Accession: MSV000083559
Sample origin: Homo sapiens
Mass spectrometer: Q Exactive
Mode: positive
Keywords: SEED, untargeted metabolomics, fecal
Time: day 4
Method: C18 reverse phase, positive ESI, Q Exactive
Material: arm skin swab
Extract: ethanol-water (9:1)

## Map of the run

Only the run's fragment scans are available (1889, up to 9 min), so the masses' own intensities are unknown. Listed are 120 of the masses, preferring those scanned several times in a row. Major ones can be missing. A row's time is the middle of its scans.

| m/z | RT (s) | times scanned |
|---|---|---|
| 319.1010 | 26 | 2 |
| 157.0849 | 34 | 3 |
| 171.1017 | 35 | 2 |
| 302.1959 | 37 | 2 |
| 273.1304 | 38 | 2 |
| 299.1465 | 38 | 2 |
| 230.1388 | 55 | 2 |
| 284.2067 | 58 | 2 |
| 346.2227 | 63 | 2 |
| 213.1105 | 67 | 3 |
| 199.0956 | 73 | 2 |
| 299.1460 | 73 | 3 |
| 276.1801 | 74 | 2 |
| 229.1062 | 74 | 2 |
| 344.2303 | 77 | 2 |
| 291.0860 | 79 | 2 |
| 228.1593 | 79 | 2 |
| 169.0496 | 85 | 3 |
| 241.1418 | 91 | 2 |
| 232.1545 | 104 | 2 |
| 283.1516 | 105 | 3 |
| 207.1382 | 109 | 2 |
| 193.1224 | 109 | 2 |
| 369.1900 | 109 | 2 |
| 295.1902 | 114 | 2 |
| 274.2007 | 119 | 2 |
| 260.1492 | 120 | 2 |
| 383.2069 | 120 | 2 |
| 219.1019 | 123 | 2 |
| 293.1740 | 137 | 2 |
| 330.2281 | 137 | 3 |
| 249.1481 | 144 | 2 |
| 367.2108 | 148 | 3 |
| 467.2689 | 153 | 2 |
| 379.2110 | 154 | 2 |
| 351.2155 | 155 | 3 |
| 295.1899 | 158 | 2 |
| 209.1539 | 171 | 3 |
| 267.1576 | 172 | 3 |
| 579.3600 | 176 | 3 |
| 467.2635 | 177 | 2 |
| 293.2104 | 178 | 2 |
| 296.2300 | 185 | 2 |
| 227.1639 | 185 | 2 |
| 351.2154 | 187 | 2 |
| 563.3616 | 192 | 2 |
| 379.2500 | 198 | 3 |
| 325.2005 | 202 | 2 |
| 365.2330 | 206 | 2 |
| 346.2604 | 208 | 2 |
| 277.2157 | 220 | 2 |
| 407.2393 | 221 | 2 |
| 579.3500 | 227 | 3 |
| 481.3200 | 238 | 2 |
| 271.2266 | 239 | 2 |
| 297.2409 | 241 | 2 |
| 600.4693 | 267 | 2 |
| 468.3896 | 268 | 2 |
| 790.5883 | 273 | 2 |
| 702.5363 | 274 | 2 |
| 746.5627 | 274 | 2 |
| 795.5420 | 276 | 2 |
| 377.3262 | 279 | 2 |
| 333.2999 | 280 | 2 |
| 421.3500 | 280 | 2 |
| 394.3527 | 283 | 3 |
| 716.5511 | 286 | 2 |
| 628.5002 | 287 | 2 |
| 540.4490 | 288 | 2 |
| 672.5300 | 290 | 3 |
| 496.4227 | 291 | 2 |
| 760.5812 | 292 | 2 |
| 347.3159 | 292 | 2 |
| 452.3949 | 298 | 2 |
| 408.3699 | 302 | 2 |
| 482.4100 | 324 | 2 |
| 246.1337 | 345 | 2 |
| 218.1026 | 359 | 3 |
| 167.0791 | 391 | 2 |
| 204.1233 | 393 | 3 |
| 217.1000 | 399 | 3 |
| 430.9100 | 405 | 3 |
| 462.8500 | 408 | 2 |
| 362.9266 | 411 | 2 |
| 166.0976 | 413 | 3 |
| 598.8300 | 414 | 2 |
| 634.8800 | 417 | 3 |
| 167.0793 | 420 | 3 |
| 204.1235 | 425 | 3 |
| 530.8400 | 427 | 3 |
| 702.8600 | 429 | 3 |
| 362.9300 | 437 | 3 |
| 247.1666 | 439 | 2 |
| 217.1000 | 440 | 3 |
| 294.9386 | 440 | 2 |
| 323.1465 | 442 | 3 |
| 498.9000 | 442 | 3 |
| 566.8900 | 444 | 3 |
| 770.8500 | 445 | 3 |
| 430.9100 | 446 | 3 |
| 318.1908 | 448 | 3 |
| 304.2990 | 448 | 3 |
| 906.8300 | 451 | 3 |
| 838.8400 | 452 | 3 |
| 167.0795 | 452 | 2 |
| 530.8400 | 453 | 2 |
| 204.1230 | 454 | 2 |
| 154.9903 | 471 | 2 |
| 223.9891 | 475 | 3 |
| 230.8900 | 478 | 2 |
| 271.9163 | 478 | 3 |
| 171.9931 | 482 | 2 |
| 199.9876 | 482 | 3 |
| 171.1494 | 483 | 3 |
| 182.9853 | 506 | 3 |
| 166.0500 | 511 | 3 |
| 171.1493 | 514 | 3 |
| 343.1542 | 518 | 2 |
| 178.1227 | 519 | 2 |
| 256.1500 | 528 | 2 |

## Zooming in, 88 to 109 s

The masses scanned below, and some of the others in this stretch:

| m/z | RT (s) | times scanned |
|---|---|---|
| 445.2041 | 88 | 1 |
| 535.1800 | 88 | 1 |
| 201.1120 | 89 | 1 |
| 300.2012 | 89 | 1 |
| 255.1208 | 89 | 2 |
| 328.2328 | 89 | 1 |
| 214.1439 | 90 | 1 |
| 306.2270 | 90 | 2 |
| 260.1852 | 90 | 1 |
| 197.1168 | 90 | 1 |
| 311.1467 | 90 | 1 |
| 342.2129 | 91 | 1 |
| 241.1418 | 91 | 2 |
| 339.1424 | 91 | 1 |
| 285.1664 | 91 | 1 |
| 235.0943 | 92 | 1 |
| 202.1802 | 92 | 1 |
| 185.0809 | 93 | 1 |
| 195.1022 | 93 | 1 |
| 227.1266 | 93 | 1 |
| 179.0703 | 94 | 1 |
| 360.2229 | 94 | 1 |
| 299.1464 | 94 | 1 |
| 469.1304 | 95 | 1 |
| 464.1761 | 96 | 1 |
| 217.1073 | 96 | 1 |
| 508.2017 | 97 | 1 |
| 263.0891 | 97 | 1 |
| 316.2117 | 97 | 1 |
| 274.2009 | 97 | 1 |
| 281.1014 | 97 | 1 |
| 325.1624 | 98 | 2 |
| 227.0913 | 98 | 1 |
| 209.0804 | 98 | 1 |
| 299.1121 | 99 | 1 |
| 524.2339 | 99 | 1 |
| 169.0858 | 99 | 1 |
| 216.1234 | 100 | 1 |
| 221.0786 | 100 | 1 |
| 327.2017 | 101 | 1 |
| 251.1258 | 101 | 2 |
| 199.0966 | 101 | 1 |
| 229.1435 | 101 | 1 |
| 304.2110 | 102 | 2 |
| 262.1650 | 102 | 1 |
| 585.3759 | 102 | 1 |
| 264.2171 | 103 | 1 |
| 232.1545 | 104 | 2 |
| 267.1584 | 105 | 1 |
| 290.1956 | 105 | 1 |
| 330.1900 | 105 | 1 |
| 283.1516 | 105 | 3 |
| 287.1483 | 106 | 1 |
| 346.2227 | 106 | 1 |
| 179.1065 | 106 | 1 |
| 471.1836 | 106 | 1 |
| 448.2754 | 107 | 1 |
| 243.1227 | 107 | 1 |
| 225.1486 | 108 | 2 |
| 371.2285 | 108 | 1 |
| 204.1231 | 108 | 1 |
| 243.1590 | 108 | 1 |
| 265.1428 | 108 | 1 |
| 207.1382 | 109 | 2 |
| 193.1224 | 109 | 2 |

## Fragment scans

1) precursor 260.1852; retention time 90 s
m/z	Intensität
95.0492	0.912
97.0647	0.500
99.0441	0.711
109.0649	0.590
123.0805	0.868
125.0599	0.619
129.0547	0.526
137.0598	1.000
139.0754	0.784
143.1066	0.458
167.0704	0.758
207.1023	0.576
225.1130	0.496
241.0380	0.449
C13H26NO4+; most likely C13H22O4 as [M+NH4]+. No structure assigned. This scan alone may not settle the call. Estimated probability 0.76.

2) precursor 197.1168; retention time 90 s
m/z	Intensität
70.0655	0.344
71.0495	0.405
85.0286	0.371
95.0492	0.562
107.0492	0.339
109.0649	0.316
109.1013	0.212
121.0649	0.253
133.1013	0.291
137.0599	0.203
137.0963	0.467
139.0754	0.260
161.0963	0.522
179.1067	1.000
Precursor loses H2O to 179.1067, 2 H2O to 161.0963, C2H4O2 to 137.0963, CH2O2 + H2O to 133.1013. By mass alone: 133.1013 C10H13+, 109.1013 C8H13+, 85.0286 C4H5O2+, 71.0495 C4H7O+. No confident formula. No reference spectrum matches.

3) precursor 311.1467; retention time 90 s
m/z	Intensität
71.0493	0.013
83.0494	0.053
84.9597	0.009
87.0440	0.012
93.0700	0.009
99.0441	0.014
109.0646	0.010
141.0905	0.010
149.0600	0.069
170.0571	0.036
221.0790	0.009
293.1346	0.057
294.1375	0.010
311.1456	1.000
Assigned product ions: 293.1346 C14H22NaO5+, 149.0600 C9H9O2+, 99.0441 C5H7O2+, 83.0494 C5H7O+. Best ion formula, uncertain: C14H24NaO6+. Estimated probability 0.79.

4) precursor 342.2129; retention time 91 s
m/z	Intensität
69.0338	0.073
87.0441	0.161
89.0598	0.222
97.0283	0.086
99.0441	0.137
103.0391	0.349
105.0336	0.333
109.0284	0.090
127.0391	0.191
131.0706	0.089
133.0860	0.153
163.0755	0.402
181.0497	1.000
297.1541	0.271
Precursor loses C2H7N to 297.1541. Fragments: 297.1541 C12H25O8+, 181.0497 C9H9O4+, 163.0755 C10H11O2+, 105.0336 C7H5O+, 103.0391 C4H7O3+, 89.0598 C4H9O2+. Best ion formula, uncertain: C14H32NO8+. Estimated probability 0.67.

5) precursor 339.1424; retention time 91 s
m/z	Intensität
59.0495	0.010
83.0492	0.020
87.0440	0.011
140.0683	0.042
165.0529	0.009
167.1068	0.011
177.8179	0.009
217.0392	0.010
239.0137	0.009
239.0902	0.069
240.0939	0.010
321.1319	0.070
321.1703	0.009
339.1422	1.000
Precursor loses H2O to 321.1319. Best ion formula, uncertain: C15H24NaO7+. This scan alone may not settle the call. Estimated probability 0.76.

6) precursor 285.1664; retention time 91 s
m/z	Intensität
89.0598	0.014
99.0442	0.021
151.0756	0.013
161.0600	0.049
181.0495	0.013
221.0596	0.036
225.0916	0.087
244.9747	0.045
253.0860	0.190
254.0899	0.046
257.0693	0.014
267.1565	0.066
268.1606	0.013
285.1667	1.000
Precursor loses H2O to 267.1565. By mass alone: 89.0598 C4H9O2+. No confident formula. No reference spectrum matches.

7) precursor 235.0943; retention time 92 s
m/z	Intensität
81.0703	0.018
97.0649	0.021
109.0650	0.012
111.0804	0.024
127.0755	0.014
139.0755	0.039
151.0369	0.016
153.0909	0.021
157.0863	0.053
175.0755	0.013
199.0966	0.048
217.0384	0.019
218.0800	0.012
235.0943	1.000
Assigned product ions: 199.0966 C10H15O4+, 157.0863 C8H13O3+, 139.0755 C8H11O2+, 111.0804 C7H11O+. C11H16NaO4+; most likely C11H16O4 as [M+Na]+. No structure assigned. Estimated probability 0.90.

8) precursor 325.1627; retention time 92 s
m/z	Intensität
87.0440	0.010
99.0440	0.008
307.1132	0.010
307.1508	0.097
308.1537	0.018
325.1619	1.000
Assigned ions: 307.1508 C15H24NaO5+, 99.0440 C5H7O2+, 87.0440 C4H7O2+. C15H26NaO6+; most likely C15H26O6 as [M+Na]+. No structure assigned. Estimated probability 0.86.

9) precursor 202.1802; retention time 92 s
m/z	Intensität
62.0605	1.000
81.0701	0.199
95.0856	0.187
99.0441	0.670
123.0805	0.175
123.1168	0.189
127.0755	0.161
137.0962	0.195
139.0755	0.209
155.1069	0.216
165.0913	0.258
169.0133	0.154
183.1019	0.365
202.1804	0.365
Assigned product ions: 123.1168 C9H15+, 99.0441 C5H7O2+, 95.0856 C7H11+, 81.0701 C6H9+. Best ion formula, uncertain: C11H24NO2+. Estimated probability 0.81.

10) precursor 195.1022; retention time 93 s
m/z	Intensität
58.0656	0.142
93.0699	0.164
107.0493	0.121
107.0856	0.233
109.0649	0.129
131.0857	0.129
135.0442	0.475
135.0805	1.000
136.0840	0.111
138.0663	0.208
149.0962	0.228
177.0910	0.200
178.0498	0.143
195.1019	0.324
Precursor loses H2O to 177.0910, CH2O2 to 149.0962, C2H4O2 to 135.0805, CH2O2 + H2O to 131.0857. Assigned product ions: 135.0805 C9H11O+, 135.0442 C8H7O2+. C11H15O3+; most likely C11H14O3 as [M+H]+. No structure assigned. Estimated probability 0.75.

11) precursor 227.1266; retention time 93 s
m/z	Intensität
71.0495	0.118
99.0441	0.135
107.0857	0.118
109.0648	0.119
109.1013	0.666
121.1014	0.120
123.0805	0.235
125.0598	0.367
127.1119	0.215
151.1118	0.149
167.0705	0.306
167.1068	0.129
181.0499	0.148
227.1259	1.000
Candidate ion formulas, none certain: C12H19O4+ 0.80. If C12H19O4+: fragments: 125.0598 C7H9O2+, 109.1013 C8H13+. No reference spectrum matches.

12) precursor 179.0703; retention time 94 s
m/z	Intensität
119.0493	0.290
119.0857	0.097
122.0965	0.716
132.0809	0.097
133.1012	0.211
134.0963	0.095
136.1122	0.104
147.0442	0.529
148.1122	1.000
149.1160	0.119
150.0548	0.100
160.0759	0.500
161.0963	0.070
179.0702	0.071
Precursor loses CH4O to 147.0442, C2H4O2 to 119.0493. Peaks explained: 147.0442 C9H7O2+, 119.0493 C8H7O+. C10H11O3+; most likely C10H10O3 as [M+H]+. No structure assigned. Much of the strong signal is not assigned to this ion.

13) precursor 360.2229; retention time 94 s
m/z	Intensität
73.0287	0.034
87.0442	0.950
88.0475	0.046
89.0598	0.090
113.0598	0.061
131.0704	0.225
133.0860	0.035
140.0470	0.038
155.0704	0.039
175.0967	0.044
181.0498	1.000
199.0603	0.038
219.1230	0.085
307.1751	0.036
Best ion formula, uncertain: C14H34NO9+. Estimated probability 0.58.

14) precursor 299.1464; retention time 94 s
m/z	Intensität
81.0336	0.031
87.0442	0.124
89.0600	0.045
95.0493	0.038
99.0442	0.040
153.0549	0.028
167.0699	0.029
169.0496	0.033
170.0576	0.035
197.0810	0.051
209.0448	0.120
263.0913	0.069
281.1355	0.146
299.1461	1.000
Precursor loses H2O to 281.1355. C13H24NaO6+; most likely C13H24O6 as [M+Na]+. No structure assigned. This scan alone may not settle the call. Estimated probability 0.84.

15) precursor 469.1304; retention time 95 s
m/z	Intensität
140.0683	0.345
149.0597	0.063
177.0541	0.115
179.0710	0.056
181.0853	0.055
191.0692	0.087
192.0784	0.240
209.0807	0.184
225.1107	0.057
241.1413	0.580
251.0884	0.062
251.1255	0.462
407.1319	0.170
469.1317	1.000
C19H26NaO12+; most likely C19H26O12 as [M+Na]+. No structure assigned. This scan alone may not settle the call. Estimated probability 0.71.
Ranked candidates for C19H26O12 [M+Na]+: COc1cc(OC2OC(COC(=O)CC(C)(O)CC(=O)O)C(O)C(O)C2O)ccc1O: 0.26 | other: 0.74

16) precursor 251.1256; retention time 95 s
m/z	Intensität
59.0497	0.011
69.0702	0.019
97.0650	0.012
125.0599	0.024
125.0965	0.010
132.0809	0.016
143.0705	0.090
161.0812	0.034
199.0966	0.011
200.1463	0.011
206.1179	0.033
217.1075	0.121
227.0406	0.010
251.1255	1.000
Peaks explained: 161.0812 C7H13O4+, 143.0705 C7H11O3+, 125.0599 C7H9O2+. Best ion formula, uncertain: C12H20NaO4+.

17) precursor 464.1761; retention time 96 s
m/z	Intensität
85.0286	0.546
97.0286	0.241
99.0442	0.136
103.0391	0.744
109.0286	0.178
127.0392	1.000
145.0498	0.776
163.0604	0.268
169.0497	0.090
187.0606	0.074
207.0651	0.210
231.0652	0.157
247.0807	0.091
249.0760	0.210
Comes out with scan 15, and together they fit one molecule, C19H26O12, as [M+Na]+ there and [M+NH4]+ here. Assigned ions: 145.0498 C6H9O4+, 127.0392 C6H7O3+, 103.0391 C4H7O3+. Tentatively COc1cc(OC2OC(COC(=O)CC(C)(O)CC(=O)O)C(O)C(O)C2O)ccc1O or a related isomer (C19H26O12, [M+NH4]+). Estimated probability 0.51.
Ranked candidates for C19H26O12 [M+NH4]+: COc1cc(OC2OC(COC(=O)CC(C)(O)CC(=O)O)C(O)C(O)C2O)ccc1O: 0.28 | other: 0.72

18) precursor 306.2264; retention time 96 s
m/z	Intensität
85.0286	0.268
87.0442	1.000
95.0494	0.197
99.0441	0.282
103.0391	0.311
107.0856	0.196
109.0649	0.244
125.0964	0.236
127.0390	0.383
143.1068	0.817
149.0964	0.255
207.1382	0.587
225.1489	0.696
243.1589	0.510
Peaks explained: 243.1589 C13H23O4+, 225.1489 C13H21O3+, 207.1382 C13H19O2+, 143.1068 C8H15O2+, 127.0390 C6H7O3+, 87.0442 C4H7O2+. C15H32NO5+; most likely C15H28O5 as [M+NH4]+. No structure assigned. Estimated probability 0.75.

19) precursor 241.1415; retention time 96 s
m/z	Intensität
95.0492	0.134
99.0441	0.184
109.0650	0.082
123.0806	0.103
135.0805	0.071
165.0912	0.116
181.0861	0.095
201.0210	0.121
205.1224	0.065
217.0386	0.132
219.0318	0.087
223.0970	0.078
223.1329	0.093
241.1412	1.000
C11H22NaO4+; most likely C11H22O4 as [M+Na]+. No structure assigned. Another ion of the same compound would help confirm this. Estimated probability 0.76.

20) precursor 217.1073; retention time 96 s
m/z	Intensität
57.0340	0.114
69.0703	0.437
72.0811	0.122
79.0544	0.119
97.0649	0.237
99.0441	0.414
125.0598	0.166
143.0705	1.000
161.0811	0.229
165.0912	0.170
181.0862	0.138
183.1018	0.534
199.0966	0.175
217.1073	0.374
Precursor loses H2O to 199.0966, 2 H2O to 181.0862. Assigned product ions: 143.0705 C7H11O3+, 99.0441 C5H7O2+, 97.0649 C6H9O+, 69.0703 C5H9+. C10H17O5+; most likely C10H16O5 as [M+H]+. No structure assigned. Estimated probability 0.81.

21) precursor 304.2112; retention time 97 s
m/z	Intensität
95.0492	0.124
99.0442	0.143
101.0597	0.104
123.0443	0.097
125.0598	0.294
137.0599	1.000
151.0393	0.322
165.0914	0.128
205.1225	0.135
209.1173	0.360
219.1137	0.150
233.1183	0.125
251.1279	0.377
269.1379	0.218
Best ion formula, uncertain: C15H30NO5+. Another ion of the same compound would help confirm this. Estimated probability 0.76.

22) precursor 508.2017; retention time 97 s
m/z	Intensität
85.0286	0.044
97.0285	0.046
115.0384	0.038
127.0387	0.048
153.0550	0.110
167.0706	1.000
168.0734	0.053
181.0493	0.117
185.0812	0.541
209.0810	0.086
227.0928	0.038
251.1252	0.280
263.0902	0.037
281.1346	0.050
C21H34NO13+; most likely C21H30O13 as [M+NH4]+. No structure assigned. Estimated probability 0.90.

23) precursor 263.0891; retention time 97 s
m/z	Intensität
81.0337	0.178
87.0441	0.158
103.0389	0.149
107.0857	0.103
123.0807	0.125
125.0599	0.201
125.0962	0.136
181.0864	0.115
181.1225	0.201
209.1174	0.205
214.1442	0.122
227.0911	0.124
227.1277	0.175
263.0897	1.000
Fragment formulas: 125.0599 C7H9O2+, 103.0389 C4H7O3+, 87.0441 C4H7O2+, 81.0337 C5H5O+. Best ion formula, uncertain: C12H16NaO5+. Estimated probability 0.78.

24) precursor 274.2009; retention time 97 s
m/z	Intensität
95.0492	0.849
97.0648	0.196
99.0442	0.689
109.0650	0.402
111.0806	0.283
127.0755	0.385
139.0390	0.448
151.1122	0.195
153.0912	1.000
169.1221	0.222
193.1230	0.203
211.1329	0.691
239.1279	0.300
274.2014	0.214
Best ion formula, uncertain: C14H28NO4+. This scan alone may not settle the call. Estimated probability 0.75.

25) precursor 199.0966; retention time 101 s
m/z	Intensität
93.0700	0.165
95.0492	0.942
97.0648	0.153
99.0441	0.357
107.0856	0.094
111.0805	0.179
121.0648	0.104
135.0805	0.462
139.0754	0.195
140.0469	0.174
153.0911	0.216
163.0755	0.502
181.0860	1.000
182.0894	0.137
Elutes with scan 20, and together they fit one molecule, C10H16O5, as [M+H]+ there and [M+H-H2O]+ here. So this ion is probably C10H15O4+.

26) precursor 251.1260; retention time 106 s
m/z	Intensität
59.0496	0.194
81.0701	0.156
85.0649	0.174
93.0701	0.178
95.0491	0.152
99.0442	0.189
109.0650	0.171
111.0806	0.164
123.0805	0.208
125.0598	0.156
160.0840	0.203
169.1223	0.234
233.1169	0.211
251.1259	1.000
Best ion formula, uncertain: C12H20NaO4+. This scan alone may not settle the call. Estimated probability 0.84.

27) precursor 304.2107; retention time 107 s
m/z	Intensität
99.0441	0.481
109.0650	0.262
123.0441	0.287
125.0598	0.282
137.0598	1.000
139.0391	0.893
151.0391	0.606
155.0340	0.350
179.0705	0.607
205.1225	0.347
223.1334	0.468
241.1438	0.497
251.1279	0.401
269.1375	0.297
Best ion formula, uncertain: C15H30NO5+. Another ion of the same compound would help confirm this. Estimated probability 0.67.

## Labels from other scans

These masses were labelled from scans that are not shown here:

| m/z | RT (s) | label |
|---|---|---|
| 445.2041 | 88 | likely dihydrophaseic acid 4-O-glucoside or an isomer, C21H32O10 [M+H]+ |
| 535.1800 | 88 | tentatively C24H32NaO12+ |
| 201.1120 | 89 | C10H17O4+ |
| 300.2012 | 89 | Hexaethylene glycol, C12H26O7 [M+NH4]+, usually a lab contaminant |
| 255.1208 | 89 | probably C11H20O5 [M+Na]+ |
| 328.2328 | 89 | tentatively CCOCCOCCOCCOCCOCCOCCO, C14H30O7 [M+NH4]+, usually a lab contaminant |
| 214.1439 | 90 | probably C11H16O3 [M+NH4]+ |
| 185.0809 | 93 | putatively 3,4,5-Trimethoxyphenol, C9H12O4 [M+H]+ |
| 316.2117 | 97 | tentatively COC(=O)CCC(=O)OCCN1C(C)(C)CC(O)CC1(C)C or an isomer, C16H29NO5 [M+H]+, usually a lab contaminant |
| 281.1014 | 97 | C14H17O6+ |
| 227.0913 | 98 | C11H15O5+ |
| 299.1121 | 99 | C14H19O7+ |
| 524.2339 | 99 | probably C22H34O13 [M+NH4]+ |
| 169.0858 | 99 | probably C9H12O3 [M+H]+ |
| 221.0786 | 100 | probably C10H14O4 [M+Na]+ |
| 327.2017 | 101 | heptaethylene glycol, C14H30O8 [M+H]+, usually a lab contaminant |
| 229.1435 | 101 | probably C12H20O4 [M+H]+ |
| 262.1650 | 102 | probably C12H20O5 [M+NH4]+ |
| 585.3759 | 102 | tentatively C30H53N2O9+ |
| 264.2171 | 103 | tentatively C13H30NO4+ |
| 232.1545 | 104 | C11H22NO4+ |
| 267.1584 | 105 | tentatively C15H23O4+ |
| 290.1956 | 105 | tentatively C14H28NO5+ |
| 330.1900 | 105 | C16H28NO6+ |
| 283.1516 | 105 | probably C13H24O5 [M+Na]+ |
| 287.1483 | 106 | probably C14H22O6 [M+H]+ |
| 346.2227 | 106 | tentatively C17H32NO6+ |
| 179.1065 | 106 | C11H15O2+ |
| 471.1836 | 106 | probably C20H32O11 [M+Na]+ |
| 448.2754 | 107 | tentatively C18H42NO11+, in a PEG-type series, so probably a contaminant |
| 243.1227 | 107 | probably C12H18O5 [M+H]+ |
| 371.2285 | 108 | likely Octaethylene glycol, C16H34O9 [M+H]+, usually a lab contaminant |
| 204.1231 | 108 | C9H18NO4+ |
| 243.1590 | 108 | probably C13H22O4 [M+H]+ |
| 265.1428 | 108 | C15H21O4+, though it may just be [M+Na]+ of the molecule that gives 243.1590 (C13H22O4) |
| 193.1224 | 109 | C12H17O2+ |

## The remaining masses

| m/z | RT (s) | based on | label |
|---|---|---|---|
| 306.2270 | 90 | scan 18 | probably C15H28O5 [M+NH4]+ |
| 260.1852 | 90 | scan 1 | probably C13H22O4 [M+NH4]+ |
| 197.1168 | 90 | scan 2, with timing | probably [M+H]+ of the molecule that gives 214.1439 (C11H16O3) |
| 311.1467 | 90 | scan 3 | tentatively C14H24NaO6+ |
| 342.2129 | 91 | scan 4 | tentatively C14H32NO8+ |
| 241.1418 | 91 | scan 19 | probably C11H22O4 [M+Na]+ |
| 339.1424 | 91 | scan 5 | tentatively C15H24NaO7+ |
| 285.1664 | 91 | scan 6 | unknown |
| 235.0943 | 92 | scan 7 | probably C11H16O4 [M+Na]+ |
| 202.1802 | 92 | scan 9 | tentatively C11H24NO2+ |
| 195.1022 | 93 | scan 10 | probably C11H14O3 [M+H]+ |
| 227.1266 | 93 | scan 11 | unknown |
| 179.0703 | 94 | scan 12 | probably C10H10O3 [M+H]+ (the spectrum may be mixed) |
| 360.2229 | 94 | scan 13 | tentatively C14H34NO9+, in a PEG-type series, so probably a contaminant |
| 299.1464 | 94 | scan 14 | probably C13H24O6 [M+Na]+ |
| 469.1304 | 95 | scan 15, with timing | probably [M+Na]+ of the molecule that gives 464.1761 (C19H26O12) |
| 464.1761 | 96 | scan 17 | tentatively COc1cc(OC2OC(COC(=O)CC(C)(O)CC(=O)O)C(O)C(O)C2O)ccc1O or an isomer, C19H26O12 [M+NH4]+ |
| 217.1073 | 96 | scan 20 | probably C10H16O5 [M+H]+ |
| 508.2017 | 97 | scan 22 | probably C21H30O13 [M+NH4]+ |
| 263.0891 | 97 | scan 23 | tentatively C12H16NaO5+ |
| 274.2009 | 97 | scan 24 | tentatively C14H28NO4+ |
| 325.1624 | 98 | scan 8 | probably C15H26O6 [M+Na]+ |
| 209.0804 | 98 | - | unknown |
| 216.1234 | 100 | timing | probably [M+NH4]+ of the molecule that gives 221.0786 (C10H14O4) |
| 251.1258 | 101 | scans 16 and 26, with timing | probably [M+Na]+ of the molecule that gives 229.1435 (C12H20O4) |
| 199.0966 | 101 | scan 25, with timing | probably [M+H-H2O]+ of the molecule that gives 217.1073 (C10H16O5) |
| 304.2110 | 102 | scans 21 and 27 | tentatively C15H30NO5+ |
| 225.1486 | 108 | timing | probably [M+H-H2O]+ of the molecule that gives 243.1590 (C13H22O4) |
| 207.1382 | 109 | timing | probably [M+H-2H2O]+ of the molecule that gives 243.1590 (C13H22O4) |

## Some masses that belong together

- At 90 s, 2 masses probably come from one molecule, C11H16O3: 214.1439 [M+NH4]+ and 197.1168 [M+H]+.
- At 96 s, 2 masses probably come from one molecule, tentatively COc1cc(OC2OC(COC(=O)CC(C)(O)CC(=O)O)C(O)C(O)C2O)ccc1O or an isomer (C19H26O12): 464.1761 [M+NH4]+ and 469.1304 [M+Na]+.
- At 96 s, 2 masses probably come from one molecule, C10H16O5: 217.1073 [M+H]+ and 199.0966 [M+H-H2O]+.
- At 100 s, 2 masses probably come from one molecule, C10H14O4: 221.0786 [M+Na]+ and 216.1234 [M+NH4]+.
- At 101 s, 2 masses probably come from one molecule, C12H20O4: 229.1435 [M+H]+ and 251.1258 [M+Na]+.
- At 108 s, 3 masses probably come from one molecule, C13H22O4: 243.1590 [M+H]+, 225.1486 [M+H-H2O]+ and 207.1382 [M+H-2H2O]+.